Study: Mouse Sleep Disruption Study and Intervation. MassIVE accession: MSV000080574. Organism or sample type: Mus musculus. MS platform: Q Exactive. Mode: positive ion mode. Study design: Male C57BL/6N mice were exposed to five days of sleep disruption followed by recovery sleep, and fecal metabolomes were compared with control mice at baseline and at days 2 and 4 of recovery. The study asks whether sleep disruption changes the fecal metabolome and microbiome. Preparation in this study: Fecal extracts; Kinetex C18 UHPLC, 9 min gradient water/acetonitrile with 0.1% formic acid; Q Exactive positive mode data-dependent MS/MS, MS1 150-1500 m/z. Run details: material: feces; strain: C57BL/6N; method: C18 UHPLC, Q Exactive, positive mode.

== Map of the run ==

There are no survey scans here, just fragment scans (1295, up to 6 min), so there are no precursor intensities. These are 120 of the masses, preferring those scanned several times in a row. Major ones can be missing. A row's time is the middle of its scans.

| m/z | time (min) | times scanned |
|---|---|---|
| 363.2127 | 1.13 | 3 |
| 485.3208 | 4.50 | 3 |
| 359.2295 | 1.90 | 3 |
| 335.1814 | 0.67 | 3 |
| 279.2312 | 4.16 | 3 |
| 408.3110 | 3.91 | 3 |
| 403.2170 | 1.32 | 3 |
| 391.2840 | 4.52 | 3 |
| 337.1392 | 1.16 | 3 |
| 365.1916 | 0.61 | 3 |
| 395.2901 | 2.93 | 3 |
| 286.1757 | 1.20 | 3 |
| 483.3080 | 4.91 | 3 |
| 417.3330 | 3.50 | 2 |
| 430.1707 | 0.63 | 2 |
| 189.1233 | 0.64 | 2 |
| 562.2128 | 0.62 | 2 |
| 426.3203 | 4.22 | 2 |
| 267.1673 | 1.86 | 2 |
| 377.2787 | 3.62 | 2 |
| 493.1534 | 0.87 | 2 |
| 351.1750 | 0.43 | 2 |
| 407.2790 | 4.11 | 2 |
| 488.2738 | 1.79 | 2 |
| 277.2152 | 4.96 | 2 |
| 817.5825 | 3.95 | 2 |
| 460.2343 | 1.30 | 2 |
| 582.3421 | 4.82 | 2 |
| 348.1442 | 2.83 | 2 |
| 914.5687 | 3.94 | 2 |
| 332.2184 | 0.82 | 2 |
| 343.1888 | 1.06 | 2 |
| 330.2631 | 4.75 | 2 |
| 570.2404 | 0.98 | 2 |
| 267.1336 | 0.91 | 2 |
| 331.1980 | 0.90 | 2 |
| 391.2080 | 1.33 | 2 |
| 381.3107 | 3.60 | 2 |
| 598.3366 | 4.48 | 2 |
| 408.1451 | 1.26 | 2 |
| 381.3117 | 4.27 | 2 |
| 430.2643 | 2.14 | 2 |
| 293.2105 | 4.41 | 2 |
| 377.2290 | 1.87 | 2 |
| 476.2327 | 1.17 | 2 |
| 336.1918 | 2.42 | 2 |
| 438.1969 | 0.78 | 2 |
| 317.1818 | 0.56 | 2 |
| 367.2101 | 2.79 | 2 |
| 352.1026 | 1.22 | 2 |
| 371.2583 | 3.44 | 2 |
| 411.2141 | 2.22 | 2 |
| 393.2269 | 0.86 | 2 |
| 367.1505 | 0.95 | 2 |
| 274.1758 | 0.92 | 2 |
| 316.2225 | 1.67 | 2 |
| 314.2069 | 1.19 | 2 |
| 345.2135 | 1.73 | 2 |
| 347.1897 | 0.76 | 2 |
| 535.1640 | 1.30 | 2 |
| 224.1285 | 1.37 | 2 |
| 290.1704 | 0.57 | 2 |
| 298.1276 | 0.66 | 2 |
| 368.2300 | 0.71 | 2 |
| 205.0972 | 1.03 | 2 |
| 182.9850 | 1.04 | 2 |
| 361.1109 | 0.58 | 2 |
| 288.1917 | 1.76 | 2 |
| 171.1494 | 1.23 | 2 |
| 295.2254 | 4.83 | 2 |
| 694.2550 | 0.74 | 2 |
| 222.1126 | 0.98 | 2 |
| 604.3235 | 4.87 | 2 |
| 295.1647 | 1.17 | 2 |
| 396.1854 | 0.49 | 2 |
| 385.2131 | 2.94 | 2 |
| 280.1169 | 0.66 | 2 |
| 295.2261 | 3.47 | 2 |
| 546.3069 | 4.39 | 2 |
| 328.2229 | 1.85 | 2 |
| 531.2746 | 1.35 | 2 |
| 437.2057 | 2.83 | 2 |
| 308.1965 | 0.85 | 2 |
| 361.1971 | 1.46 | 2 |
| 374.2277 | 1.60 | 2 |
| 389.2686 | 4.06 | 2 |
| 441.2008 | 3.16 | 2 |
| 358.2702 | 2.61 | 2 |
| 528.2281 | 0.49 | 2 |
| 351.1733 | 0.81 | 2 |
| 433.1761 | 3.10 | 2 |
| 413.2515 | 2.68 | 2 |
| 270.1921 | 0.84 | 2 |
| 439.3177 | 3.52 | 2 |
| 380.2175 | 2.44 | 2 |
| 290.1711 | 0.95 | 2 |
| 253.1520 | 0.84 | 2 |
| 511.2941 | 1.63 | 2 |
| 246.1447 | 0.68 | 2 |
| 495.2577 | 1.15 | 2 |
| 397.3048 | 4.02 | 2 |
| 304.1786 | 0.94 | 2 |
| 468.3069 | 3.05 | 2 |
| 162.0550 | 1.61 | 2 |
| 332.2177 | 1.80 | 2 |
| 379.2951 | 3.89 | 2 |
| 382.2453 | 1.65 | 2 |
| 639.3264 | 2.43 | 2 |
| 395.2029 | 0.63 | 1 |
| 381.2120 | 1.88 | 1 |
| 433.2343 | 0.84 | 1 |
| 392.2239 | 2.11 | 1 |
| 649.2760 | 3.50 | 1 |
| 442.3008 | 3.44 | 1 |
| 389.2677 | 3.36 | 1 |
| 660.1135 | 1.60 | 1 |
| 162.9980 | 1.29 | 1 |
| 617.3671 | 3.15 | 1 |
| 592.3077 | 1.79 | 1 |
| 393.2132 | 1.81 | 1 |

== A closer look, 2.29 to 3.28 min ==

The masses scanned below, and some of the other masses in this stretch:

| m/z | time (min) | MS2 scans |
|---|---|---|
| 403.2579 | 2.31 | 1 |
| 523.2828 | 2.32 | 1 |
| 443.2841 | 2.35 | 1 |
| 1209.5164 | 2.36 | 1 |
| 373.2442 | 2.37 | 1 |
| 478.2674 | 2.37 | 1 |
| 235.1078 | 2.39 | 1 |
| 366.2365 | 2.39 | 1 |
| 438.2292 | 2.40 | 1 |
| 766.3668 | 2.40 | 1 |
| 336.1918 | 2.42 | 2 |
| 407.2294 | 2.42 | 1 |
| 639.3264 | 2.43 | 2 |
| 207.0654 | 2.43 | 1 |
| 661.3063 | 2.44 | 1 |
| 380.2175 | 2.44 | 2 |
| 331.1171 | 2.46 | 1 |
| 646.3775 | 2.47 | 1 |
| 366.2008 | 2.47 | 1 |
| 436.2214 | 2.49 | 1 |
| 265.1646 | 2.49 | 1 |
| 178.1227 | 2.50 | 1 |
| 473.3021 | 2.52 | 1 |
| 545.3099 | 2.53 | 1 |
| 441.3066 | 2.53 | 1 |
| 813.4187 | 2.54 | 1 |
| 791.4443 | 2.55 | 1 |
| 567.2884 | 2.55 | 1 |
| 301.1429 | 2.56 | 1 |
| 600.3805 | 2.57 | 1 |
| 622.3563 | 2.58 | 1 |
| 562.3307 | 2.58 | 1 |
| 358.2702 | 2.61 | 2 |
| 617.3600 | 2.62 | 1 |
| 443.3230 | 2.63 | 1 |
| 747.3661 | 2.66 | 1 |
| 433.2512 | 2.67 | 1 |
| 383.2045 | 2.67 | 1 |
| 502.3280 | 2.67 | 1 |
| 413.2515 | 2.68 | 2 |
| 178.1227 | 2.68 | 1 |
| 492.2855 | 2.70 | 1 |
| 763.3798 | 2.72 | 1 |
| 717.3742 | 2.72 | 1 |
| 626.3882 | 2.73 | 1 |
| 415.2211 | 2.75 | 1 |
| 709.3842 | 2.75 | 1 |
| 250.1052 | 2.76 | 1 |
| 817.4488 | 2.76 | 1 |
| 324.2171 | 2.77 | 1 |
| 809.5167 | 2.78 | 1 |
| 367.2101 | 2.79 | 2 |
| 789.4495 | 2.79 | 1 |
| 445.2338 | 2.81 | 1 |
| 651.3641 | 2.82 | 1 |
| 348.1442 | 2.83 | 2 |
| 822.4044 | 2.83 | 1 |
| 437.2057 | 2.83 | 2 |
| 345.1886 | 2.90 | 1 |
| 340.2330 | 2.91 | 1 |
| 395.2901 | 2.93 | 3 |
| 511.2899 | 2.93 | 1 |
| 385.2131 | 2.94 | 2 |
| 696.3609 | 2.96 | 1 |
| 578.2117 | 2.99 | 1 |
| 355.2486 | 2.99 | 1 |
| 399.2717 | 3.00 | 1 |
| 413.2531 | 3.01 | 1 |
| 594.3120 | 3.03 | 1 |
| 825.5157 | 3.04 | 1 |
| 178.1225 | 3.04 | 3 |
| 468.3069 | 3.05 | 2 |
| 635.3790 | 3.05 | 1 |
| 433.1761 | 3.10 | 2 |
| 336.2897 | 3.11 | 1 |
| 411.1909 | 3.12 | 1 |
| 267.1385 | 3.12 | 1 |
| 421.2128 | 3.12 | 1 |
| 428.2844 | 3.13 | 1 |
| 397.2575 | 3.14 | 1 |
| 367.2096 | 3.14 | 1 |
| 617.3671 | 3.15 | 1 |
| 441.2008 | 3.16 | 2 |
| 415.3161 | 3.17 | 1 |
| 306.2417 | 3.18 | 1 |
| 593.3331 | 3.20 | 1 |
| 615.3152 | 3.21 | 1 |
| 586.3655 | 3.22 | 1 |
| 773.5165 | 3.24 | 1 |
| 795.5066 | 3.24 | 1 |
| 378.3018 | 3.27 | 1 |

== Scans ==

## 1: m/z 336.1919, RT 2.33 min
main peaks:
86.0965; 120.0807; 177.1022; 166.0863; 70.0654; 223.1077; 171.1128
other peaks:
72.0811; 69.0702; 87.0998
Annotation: Assigned product ions: 177.1022 C10H13N2O+, 166.0863 C9H12NO2+, 86.0965 C5H12N+, 70.0654 C4H8N+. Tentatively Ile-Gly-Phe, CCC(C)C(N)C(=O)NCC(=O)NC(Cc1ccccc1)C(=O)O or a related isomer (C17H25N3O4, [M+H]+). Confidence 0.60. Class: Polypeptides.

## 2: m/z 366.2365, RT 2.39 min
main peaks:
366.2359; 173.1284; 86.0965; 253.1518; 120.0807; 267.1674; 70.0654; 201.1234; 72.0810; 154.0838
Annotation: Fragment formulas: 267.1674 C12H24N2NaO3+, 253.1518 C11H22N2NaO3+, 201.1234 C9H17N2O3+, 173.1284 C8H17N2O2+, 86.0965 C5H12N+, 70.0654 C4H8N+. C17H33N3NaO4+; most likely C17H33N3O4 as [M+Na]+. No structure assigned. Confidence 0.97.

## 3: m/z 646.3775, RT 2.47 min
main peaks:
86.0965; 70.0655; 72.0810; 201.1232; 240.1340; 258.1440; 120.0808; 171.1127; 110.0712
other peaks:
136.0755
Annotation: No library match. No formula scored well. By mass alone: 86.0965 C5H12N+, 72.0810 C4H10N+, 70.0655 C4H8N+. Often a marker: 86.0965 (leucine or isoleucine immonium), 70.0655 (proline immonium); isomers are possible.

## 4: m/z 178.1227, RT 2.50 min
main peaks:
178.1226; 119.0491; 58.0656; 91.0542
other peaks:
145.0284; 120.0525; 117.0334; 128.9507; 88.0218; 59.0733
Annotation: [M]+ of C11H16NO, probably trimethyl(phenacyl)azanium, C[N+](C)(C)CC(=O)c1ccccc1. This scan alone may not settle the call. Confidence 0.72.
Chance of each structure for C11H16NO [M]+:
- trimethyl(phenacyl)azanium, C[N+](C)(C)CC(=O)c1ccccc1 0.72
- other 0.28

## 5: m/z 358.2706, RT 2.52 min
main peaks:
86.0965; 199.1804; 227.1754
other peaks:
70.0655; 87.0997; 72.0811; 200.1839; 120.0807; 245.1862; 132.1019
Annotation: Assigned product ions: 245.1862 C12H25N2O3+, 227.1754 C12H23N2O2+, 199.1804 C11H23N2O+, 86.0965 C5H12N+, 72.0811 C4H10N+, 70.0655 C4H8N+. C18H36N3O4+; most likely C18H35N3O4 as [M+H]+. No structure assigned. Confidence 0.98.
Chance of each structure for C18H35N3O4 [M+H]+:
- Leu-leu-leu, CC(C)CC(N)C(=O)NC(CC(C)C)C(=O)NC(CC(C)C)C(=O)O 0.15
- Ile-Ile-Ile, CCC(C)C(N)C(=O)NC(C(=O)NC(C(=O)O)C(C)CC)C(C)CC 0.04
- other 0.81

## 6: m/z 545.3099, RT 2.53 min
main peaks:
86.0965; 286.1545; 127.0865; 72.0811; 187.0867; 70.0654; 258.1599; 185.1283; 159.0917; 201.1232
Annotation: Fragments: 286.1545 C16H20N3O2+, 127.0865 C6H11N2O+, 86.0965 C5H12N+. C27H41N6O6+; most likely C27H40N6O6 as [M+H]+. No structure assigned. Confidence 0.99. Class: Polypeptides.

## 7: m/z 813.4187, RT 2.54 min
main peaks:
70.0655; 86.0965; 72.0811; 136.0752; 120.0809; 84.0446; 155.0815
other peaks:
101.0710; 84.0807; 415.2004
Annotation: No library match. No formula scored well. By mass alone: 101.0710 C4H9N2O+, 86.0965 C5H12N+, 84.0446 C4H6NO+, 72.0811 C4H10N+, 70.0655 C4H8N+. Often a marker: 86.0965 (leucine or isoleucine immonium), 70.0655 (proline immonium); isomers are possible.

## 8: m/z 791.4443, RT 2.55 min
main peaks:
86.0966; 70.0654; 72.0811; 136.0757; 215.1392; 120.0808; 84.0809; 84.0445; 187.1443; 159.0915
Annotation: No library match. No formula scored well. By mass alone: 86.0966 C5H12N+, 84.0809 C5H10N+, 84.0445 C4H6NO+, 72.0811 C4H10N+, 70.0654 C4H8N+. Often a marker: 86.0966 (leucine or isoleucine immonium), 84.0809 (lysine or pipecolate immonium), 84.0445 (glutamate or glutamine fragment); isomers are possible.

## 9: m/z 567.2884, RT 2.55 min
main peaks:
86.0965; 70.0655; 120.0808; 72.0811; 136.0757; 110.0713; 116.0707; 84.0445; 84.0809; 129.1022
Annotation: Comes out with scan 6, and together they fit one molecule, C27H40N6O6, as [M+H]+ there and [M+Na]+ here. So this ion is probably C27H40N6NaO6+.

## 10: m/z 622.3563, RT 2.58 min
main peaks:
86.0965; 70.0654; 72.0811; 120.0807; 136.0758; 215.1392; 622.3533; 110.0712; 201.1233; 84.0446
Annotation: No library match. No formula scored well. By mass alone: 86.0965 C5H12N+, 84.0446 C4H6NO+, 72.0811 C4H10N+, 70.0654 C4H8N+. Often a marker: 86.0965 (leucine or isoleucine immonium), 70.0654 (proline immonium); isomers are possible.

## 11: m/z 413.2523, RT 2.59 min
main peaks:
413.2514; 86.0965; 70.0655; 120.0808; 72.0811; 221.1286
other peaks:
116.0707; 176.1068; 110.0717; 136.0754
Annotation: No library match. No formula scored well. By mass alone: 116.0707 C5H10NO2+, 86.0965 C5H12N+, 72.0811 C4H10N+, 70.0655 C4H8N+. Often a marker: 86.0965 (leucine or isoleucine immonium), 70.0655 (proline immonium); isomers are possible.

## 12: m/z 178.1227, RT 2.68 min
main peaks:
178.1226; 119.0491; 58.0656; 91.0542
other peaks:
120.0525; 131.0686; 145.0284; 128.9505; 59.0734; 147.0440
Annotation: Fragment formulas: 119.0491 C8H7O+, 91.0542 C7H7+, 58.0656 C3H8N+. The ion is C11H16NO+. Confidence 1.00.
Chance of each structure for C11H16NO [M]+:
- (3-formylphenyl)methyl-trimethylazanium, C[N+](C)(C)Cc1cccc(C=O)c1 0.34
- (2-formylphenyl)methyl-trimethylazanium, C[N+](C)(C)Cc1ccccc1C=O 0.27
- trimethyl(phenacyl)azanium, C[N+](C)(C)CC(=O)c1ccccc1 0.16
- (4-formylphenyl)methyl-trimethylazanium, C[N+](C)(C)Cc1ccc(C=O)cc1 0.04
- other 0.19

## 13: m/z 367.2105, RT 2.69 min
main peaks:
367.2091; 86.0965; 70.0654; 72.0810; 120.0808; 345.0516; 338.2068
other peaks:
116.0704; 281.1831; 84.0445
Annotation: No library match. No formula scored well. By mass alone: 116.0704 C5H10NO2+, 86.0965 C5H12N+, 84.0445 C4H6NO+, 72.0810 C4H10N+, 70.0654 C4H8N+. Often a marker: 86.0965 (leucine or isoleucine immonium), 70.0654 (proline immonium); isomers are possible.

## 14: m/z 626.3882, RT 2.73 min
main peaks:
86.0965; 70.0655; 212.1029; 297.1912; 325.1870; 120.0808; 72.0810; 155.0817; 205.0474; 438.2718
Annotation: Assigned ions: 212.1029 C9H14N3O3+, 86.0965 C5H12N+, 70.0655 C4H8N+. Tentatively CCC(C)C(NC(=O)CNC(=O)C(CC(C)C)NC(=O)C1CCCN1)C(=O)NC(C(=O)NCC(=O)NCC(=O)O)C(C)CC or a related isomer (C29H51N7O8, [M+H]+). Confidence 0.51. Class: Polypeptides.

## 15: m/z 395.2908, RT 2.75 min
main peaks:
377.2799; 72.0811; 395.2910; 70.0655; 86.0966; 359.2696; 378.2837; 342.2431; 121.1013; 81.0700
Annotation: Assigned ions: 377.2799 C22H37N2O3+, 72.0811 C4H10N+, 70.0655 C4H8N+. C22H39N2O4+; most likely C22H38N2O4 as [M+H]+. No structure assigned. Confidence 0.90.

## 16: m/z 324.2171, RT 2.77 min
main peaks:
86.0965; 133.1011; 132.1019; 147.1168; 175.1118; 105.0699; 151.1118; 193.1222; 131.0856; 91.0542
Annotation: Assigned product ions: 147.1168 C11H15+, 133.1011 C10H13+, 132.1019 C6H14NO2+, 86.0965 C5H12N+. [M+H]+ of C18H29NO4: JA-L-Ile, CCC=CCC1C(=O)CCC1CC(=O)NC(C(=O)O)C(C)CC, or an isomer much like it. Confidence 0.92. Class: Carboxylic acids and derivatives.

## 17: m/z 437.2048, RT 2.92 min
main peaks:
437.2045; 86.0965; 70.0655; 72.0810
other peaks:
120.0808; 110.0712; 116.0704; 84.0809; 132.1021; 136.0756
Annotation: Tentative composition C23H30N2NaO5+. This ion alone may not settle the call. Confidence 0.66.

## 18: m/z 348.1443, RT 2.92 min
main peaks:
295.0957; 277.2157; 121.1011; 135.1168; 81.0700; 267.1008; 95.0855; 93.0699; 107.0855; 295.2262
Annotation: Peaks explained: 295.0957 C18H15O4+, 121.1011 C9H13+. C18H22NO6+; most likely C18H18O6 as [M+NH4]+. No structure assigned. Confidence 0.77.

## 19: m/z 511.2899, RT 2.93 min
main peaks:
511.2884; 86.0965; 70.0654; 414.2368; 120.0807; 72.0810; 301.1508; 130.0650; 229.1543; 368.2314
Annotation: Assigned ions: 86.0965 C5H12N+, 72.0810 C4H10N+, 70.0654 C4H8N+. C26H40N4NaO5+; most likely C26H40N4O5 as [M+Na]+. No structure assigned. Confidence 0.92. Class: Polypeptides.

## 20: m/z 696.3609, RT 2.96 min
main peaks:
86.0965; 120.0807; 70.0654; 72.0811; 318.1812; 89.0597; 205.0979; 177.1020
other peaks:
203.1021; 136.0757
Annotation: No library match. No formula scored well. By mass alone: 89.0597 C4H9O2+, 86.0965 C5H12N+, 72.0811 C4H10N+, 70.0654 C4H8N+. Often a marker: 89.0597 (polyethylene glycol unit), 86.0965 (leucine or isoleucine immonium), 70.0654 (proline immonium); isomers are possible.

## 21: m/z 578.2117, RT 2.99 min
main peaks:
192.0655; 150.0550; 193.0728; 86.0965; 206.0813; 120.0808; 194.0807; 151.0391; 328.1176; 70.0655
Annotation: Assigned ions: 192.0655 C10H10NO3+, 150.0550 C8H8NO2+, 86.0965 C5H12N+. Tentatively CC(=O)NCCc1ccc2c(c1)OC(c1ccc3c(c1)OC(NC(C)=O)C(c1ccc(O)c(O)c1)O3)C(NC(C)=O)O2 or a related isomer (C30H31N3O9, [M+H]+). Confidence 0.51.
Chance of each structure for C30H31N3O9 [M+H]+:
- CC(=O)NCCc1ccc2c(c1)OC(NC(C)=O)C(c1ccc3c(c1)OC(NC(C)=O)C(c1ccc(O)c(O)c1)O3)O2 0.11
- CC(=O)NCCc1ccc2c(c1)OC(c1ccc3c(c1)OC(NC(C)=O)C(c1ccc(O)c(O)c1)O3)C(NC(C)=O)O2 0.11
- CC(=O)NCCc1ccc2c(c1)OC(c1ccc3c(c1)OC(c1ccc(O)c(O)c1)C(NC(C)=O)O3)C(NC(C)=O)O2 0.11
- CC(=O)NCCc1ccc2c(c1)OC(NC(C)=O)C(c1ccc3c(c1)OC(c1ccc(O)c(O)c1)C(NC(C)=O)O3)O2 0.10
- other 0.57

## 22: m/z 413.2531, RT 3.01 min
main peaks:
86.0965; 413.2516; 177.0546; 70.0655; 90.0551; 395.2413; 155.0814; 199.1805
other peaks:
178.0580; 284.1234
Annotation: Tentative composition C23H33N4O3+. This ion alone may not settle the call. Confidence 0.69.

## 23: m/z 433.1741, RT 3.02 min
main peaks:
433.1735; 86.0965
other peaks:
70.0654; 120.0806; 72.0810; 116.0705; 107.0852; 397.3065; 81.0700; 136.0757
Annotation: Assigned product ions: 116.0705 C5H10NO2+, 107.0852 C8H11+, 86.0965 C5H12N+, 81.0700 C6H9+, 72.0810 C4H10N+, 70.0654 C4H8N+. Tentative composition C23H26N2NaO5+. Confidence 0.70.

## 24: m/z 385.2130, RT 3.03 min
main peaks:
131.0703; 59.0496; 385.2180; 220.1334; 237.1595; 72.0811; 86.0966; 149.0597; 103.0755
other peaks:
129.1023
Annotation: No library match. Ranked ion formulas (unconfirmed): C22H29N2O4+ 0.26. By mass alone: 86.0966 C5H12N+, 72.0811 C4H10N+, 59.0496 C3H7O+. Often a marker: 86.0966 (leucine or isoleucine immonium); isomers are possible.

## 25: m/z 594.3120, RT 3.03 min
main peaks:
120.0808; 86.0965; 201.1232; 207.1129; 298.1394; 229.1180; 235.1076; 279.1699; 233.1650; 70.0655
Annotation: Peaks explained: 298.1394 C13H20N3O5+, 207.1129 C11H15N2O2+, 201.1232 C9H17N2O3+, 86.0965 C5H12N+. C28H44N5O9+; most likely C28H43N5O9 as [M+H]+. No structure assigned. Confidence 0.91. Class: Polypeptides.

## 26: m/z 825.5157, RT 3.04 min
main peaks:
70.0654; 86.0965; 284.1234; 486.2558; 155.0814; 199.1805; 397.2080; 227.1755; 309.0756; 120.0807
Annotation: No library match. No formula scored well. By mass alone: 86.0965 C5H12N+, 70.0654 C4H8N+. Often a marker: 86.0965 (leucine or isoleucine immonium), 70.0654 (proline immonium); isomers are possible.

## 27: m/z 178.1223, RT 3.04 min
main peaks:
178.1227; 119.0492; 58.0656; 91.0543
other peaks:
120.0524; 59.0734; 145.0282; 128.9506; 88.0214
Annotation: Fragments: 119.0492 C8H7O+, 91.0543 C7H7+, 58.0656 C3H8N+. The ion is C11H16NO+. Confidence 1.00. Class: Benzene and substituted derivatives.
Chance of each structure for C11H16NO [M]+:
- (3-formylphenyl)methyl-trimethylazanium, C[N+](C)(C)Cc1cccc(C=O)c1 0.34
- (2-formylphenyl)methyl-trimethylazanium, C[N+](C)(C)Cc1ccccc1C=O 0.27
- trimethyl(phenacyl)azanium, C[N+](C)(C)CC(=O)c1ccccc1 0.16
- (4-formylphenyl)methyl-trimethylazanium, C[N+](C)(C)Cc1ccc(C=O)cc1 0.04
- other 0.19

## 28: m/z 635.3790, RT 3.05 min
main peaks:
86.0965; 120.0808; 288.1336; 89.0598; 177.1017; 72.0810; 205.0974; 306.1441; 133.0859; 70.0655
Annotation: Tentative composition C31H51N6O8+. This ion alone may not settle the call. Confidence 0.68.

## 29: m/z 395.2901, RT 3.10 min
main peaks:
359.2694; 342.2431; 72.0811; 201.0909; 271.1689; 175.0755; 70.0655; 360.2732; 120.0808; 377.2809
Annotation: C22H39N2O4+; most likely C22H38N2O4 as [M+H]+. No structure assigned. Confidence 0.92.

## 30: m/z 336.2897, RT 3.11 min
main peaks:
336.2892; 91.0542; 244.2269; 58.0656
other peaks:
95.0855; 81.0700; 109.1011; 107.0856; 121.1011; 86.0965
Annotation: Assigned product ions: 244.2269 C14H30NO2+, 95.0855 C7H11+, 91.0542 C7H7+, 58.0656 C3H8N+. C21H38NO2+; most likely C21H38NO2 as [M]+. No structure assigned. Confidence 0.86.
Chance of each structure for C21H38NO2 [M]+:
- C[N+](C)(CCCCCCCCCCC(O)CO)Cc1ccccc1 (in silico) 0.20
- other 0.80

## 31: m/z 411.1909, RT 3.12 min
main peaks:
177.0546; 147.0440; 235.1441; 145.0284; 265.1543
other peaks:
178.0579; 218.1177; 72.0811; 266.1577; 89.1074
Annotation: Fragment formulas: 177.0546 C10H9O3+, 147.0440 C9H7O2+. [M+H]+ of C23H26N2O5, probably COc1cc(C=CC(=O)NCCCCNC(=O)C=Cc2ccc(O)cc2)ccc1O. Confidence 0.72. Class: Cinnamic acids and derivatives.
Chance of each structure for C23H26N2O5 [M+H]+:
- COc1cc(C=CC(=O)NCCCCNC(=O)C=Cc2ccc(O)cc2)ccc1O 0.72
- Coumaroyl feruloylputrescine, COc1cc(C=CC(=O)N(CCCCN)C(=O)C=Cc2ccc(O)cc2)ccc1O 0.04
- other 0.24

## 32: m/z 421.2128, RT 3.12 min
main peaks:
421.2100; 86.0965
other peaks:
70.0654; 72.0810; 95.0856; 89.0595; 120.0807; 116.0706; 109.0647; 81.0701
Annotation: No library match. Ranked ion formulas (unconfirmed): C25H29N2O4+ 0.13. By mass alone: 95.0856 C7H11+, 89.0595 C4H9O2+, 86.0965 C5H12N+, 72.0810 C4H10N+, 70.0654 C4H8N+. Often a marker: 89.0595 (polyethylene glycol unit), 86.0965 (leucine or isoleucine immonium), 70.0654 (proline immonium); isomers are possible.

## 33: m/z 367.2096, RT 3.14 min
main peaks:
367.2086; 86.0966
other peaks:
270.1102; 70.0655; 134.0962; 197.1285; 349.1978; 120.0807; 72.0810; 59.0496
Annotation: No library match. No formula scored well. Precursor loses H2O to 349.1978. By mass alone: 134.0962 C9H12N+, 86.0966 C5H12N+, 72.0810 C4H10N+, 70.0655 C4H8N+, 59.0496 C3H7O+. Often a marker: 86.0966 (leucine or isoleucine immonium), 70.0655 (proline immonium); isomers are possible.

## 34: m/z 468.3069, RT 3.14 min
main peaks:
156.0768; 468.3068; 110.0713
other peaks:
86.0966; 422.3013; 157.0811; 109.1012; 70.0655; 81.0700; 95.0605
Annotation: Assigned product ions: 156.0768 C6H10N3O2+, 110.0713 C5H8N3+. C24H42N3O6+; most likely C24H41N3O6 as [M+H]+. No structure assigned. Confidence 0.93. Class: Carboxylic acids and derivatives.

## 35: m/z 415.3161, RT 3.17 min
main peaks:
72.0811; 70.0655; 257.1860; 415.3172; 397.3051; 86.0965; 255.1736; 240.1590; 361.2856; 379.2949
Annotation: C22H43N2O5+; most likely C22H42N2O5 as [M+H]+. No structure assigned. Confidence 0.87.

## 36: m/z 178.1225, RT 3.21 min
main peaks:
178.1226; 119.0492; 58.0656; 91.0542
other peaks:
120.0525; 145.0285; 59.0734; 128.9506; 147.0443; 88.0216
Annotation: The ion is C11H16NO+. Confidence 1.00.
Chance of each structure for C11H16NO [M]+:
- (3-formylphenyl)methyl-trimethylazanium, C[N+](C)(C)Cc1cccc(C=O)c1 0.34
- (2-formylphenyl)methyl-trimethylazanium, C[N+](C)(C)Cc1ccccc1C=O 0.27
- trimethyl(phenacyl)azanium, C[N+](C)(C)CC(=O)c1ccccc1 0.16
- (4-formylphenyl)methyl-trimethylazanium, C[N+](C)(C)Cc1ccc(C=O)cc1 0.04
- other 0.19

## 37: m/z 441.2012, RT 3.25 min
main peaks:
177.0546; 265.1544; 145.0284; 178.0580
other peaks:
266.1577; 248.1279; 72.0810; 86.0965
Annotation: Losses: C10H8O3 (a feruloyl unit) to 265.1544. Diagnostic: 177.0546 feruloyl acylium. Level 2: Diferuloyl putrescine | C24H28N2O6 | [M+H]+ | COc1cc(C=CC(=O)NCCCCNC(=O)C=Cc2ccc(O)c(OC)c2)ccc1O. Belongs to Benzenoids / Phenols.

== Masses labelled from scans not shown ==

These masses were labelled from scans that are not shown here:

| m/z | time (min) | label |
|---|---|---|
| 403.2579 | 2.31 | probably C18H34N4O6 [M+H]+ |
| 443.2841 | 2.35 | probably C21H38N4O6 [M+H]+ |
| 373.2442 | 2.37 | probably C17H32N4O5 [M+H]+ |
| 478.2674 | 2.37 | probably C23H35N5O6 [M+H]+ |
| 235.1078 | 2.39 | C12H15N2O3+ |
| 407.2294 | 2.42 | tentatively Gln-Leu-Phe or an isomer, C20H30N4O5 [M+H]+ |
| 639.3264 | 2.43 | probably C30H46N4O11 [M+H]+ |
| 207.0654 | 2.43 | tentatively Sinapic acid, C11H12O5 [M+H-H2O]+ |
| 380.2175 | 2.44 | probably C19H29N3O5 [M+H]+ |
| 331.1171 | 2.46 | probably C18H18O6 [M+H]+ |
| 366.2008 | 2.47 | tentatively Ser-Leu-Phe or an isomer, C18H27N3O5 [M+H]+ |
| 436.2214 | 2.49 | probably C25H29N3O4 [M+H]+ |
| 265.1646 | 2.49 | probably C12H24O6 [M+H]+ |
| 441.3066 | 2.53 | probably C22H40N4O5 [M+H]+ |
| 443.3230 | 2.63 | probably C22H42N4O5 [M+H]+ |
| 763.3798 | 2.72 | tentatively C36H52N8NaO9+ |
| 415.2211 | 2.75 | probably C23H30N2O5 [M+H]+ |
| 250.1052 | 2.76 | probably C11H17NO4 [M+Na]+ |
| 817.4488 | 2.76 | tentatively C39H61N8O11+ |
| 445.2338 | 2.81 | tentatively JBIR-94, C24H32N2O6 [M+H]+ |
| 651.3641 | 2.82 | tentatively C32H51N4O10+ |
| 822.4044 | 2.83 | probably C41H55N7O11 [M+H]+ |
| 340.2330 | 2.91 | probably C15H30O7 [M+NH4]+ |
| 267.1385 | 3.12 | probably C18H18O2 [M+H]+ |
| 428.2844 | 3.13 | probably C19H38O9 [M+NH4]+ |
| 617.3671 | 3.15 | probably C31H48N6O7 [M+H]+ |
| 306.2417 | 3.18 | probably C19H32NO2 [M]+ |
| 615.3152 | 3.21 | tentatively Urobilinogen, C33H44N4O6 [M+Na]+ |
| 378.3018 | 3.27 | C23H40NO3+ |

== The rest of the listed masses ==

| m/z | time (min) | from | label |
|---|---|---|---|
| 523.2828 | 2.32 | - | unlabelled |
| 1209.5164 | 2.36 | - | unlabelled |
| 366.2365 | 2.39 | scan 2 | probably C17H33N3O4 [M+Na]+ |
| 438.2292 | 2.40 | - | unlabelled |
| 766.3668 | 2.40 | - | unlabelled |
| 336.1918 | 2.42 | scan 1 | tentatively Ile-Gly-Phe or an isomer, C17H25N3O4 [M+H]+ |
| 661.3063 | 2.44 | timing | probably [M+Na]+ of the molecule that gives 639.3264 (C30H46N4O11) |
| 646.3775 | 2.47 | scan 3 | unlabelled |
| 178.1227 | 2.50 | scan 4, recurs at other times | likely trimethyl(phenacyl)azanium, C11H16NO [M]+ (perhaps background, or a peak's tail) |
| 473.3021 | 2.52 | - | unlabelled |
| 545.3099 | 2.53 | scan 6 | probably C27H40N6O6 [M+H]+ |
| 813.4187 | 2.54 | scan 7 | unlabelled |
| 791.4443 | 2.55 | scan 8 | unlabelled |
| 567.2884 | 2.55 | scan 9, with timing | probably [M+Na]+ of the molecule that gives 545.3099 (C27H40N6O6) |
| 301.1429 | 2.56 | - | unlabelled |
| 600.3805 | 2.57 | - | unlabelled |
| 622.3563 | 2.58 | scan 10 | unlabelled |
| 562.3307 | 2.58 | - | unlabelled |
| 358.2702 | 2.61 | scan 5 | probably C18H35N3O4 [M+H]+ |
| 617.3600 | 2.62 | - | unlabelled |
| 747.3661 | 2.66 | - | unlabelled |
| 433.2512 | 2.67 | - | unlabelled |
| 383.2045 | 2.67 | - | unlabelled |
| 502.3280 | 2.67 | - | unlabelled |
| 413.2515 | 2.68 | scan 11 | unlabelled |
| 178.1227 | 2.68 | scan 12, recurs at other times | C11H16NO+ (perhaps background, or a peak's tail) |
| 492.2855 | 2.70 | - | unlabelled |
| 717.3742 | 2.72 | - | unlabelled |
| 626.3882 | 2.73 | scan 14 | tentatively CCC(C)C(NC(=O)CNC(=O)C(CC(C)C)NC(=O)C1CCCN1)C(=O)NC(C(=O)NCC(=O)NCC(=O)O)C(C)CC or an isomer, C29H51N7O8 [M+H]+ |
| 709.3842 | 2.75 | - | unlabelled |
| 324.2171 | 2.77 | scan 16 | JA-L-Ile or an isomer, C18H29NO4 [M+H]+ |
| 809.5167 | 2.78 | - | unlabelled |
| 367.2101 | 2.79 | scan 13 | unlabelled |
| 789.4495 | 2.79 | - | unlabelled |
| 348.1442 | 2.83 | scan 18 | probably C18H18O6 [M+NH4]+ |
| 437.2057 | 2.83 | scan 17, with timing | probably [M+Na]+ of the molecule that gives 415.2211 (C23H30N2O5) |
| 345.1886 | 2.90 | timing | probably [M+Na]+ of the molecule that gives 340.2330 (C15H30O7) |
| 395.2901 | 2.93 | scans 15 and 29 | probably C22H38N2O4 [M+H]+ |
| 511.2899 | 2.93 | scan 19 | probably C26H40N4O5 [M+Na]+ |
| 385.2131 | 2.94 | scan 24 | unlabelled |
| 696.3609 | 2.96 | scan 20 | unlabelled |
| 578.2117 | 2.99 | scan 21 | tentatively CC(=O)NCCc1ccc2c(c1)OC(c1ccc3c(c1)OC(NC(C)=O)C(c1ccc(O)c(O)c1)O3)C(NC(C)=O)O2 or an isomer, C30H31N3O9 [M+H]+ |
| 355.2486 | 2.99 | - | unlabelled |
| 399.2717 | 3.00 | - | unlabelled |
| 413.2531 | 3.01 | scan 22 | tentatively C23H33N4O3+ |
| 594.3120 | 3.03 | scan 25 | probably C28H43N5O9 [M+H]+ |
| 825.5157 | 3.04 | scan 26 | unlabelled |
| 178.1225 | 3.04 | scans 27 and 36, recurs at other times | C11H16NO+ (perhaps background, or a peak's tail) |
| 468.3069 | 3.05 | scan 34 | probably C24H41N3O6 [M+H]+ |
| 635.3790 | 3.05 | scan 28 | tentatively C31H51N6O8+ |
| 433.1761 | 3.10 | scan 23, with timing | probably [M+Na]+ of the molecule that gives 411.1909 (C23H26N2O5) |
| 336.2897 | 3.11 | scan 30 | probably C21H38NO2 [M]+ |
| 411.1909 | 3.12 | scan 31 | likely COc1cc(C=CC(=O)NCCCCNC(=O)C=Cc2ccc(O)cc2)ccc1O, C23H26N2O5 [M+H]+ |
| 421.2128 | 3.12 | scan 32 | unlabelled |
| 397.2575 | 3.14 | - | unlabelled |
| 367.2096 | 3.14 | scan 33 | unlabelled |
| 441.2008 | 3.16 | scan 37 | putatively Diferuloyl putrescine, C24H28N2O6 [M+H]+ |
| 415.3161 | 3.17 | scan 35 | probably C22H42N2O5 [M+H]+ |
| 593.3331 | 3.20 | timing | probably [M+H]+ of the molecule that gives 615.3152 (tentatively Urobilinogen) |
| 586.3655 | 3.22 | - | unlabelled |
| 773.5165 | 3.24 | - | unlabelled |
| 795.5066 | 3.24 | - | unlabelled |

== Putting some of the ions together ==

- At 2.43 min, 2 masses probably come from one molecule, C30H46N4O11: 639.3264 [M+H]+ and 661.3063 [M+Na]+.
- At 2.53 min, 2 masses probably come from one molecule, C27H40N6O6: 545.3099 [M+H]+ and 567.2884 [M+Na]+.
- At 2.75 min, 2 masses probably come from one molecule, C23H30N2O5: 415.2211 [M+H]+ and 437.2057 [M+Na]+.
- At 2.91 min, 2 masses probably come from one molecule, C15H30O7: 340.2330 [M+NH4]+ and 345.1886 [M+Na]+.
- At 3.12 min, 2 masses probably come from one molecule, likely COc1cc(C=CC(=O)NCCCCNC(=O)C=Cc2ccc(O)cc2)ccc1O (C23H26N2O5): 411.1909 [M+H]+ and 433.1761 [M+Na]+.
- At 3.21 min, 2 masses probably come from one molecule, tentatively Urobilinogen (C33H44N4O6): 615.3152 [M+Na]+ and 593.3331 [M+H]+.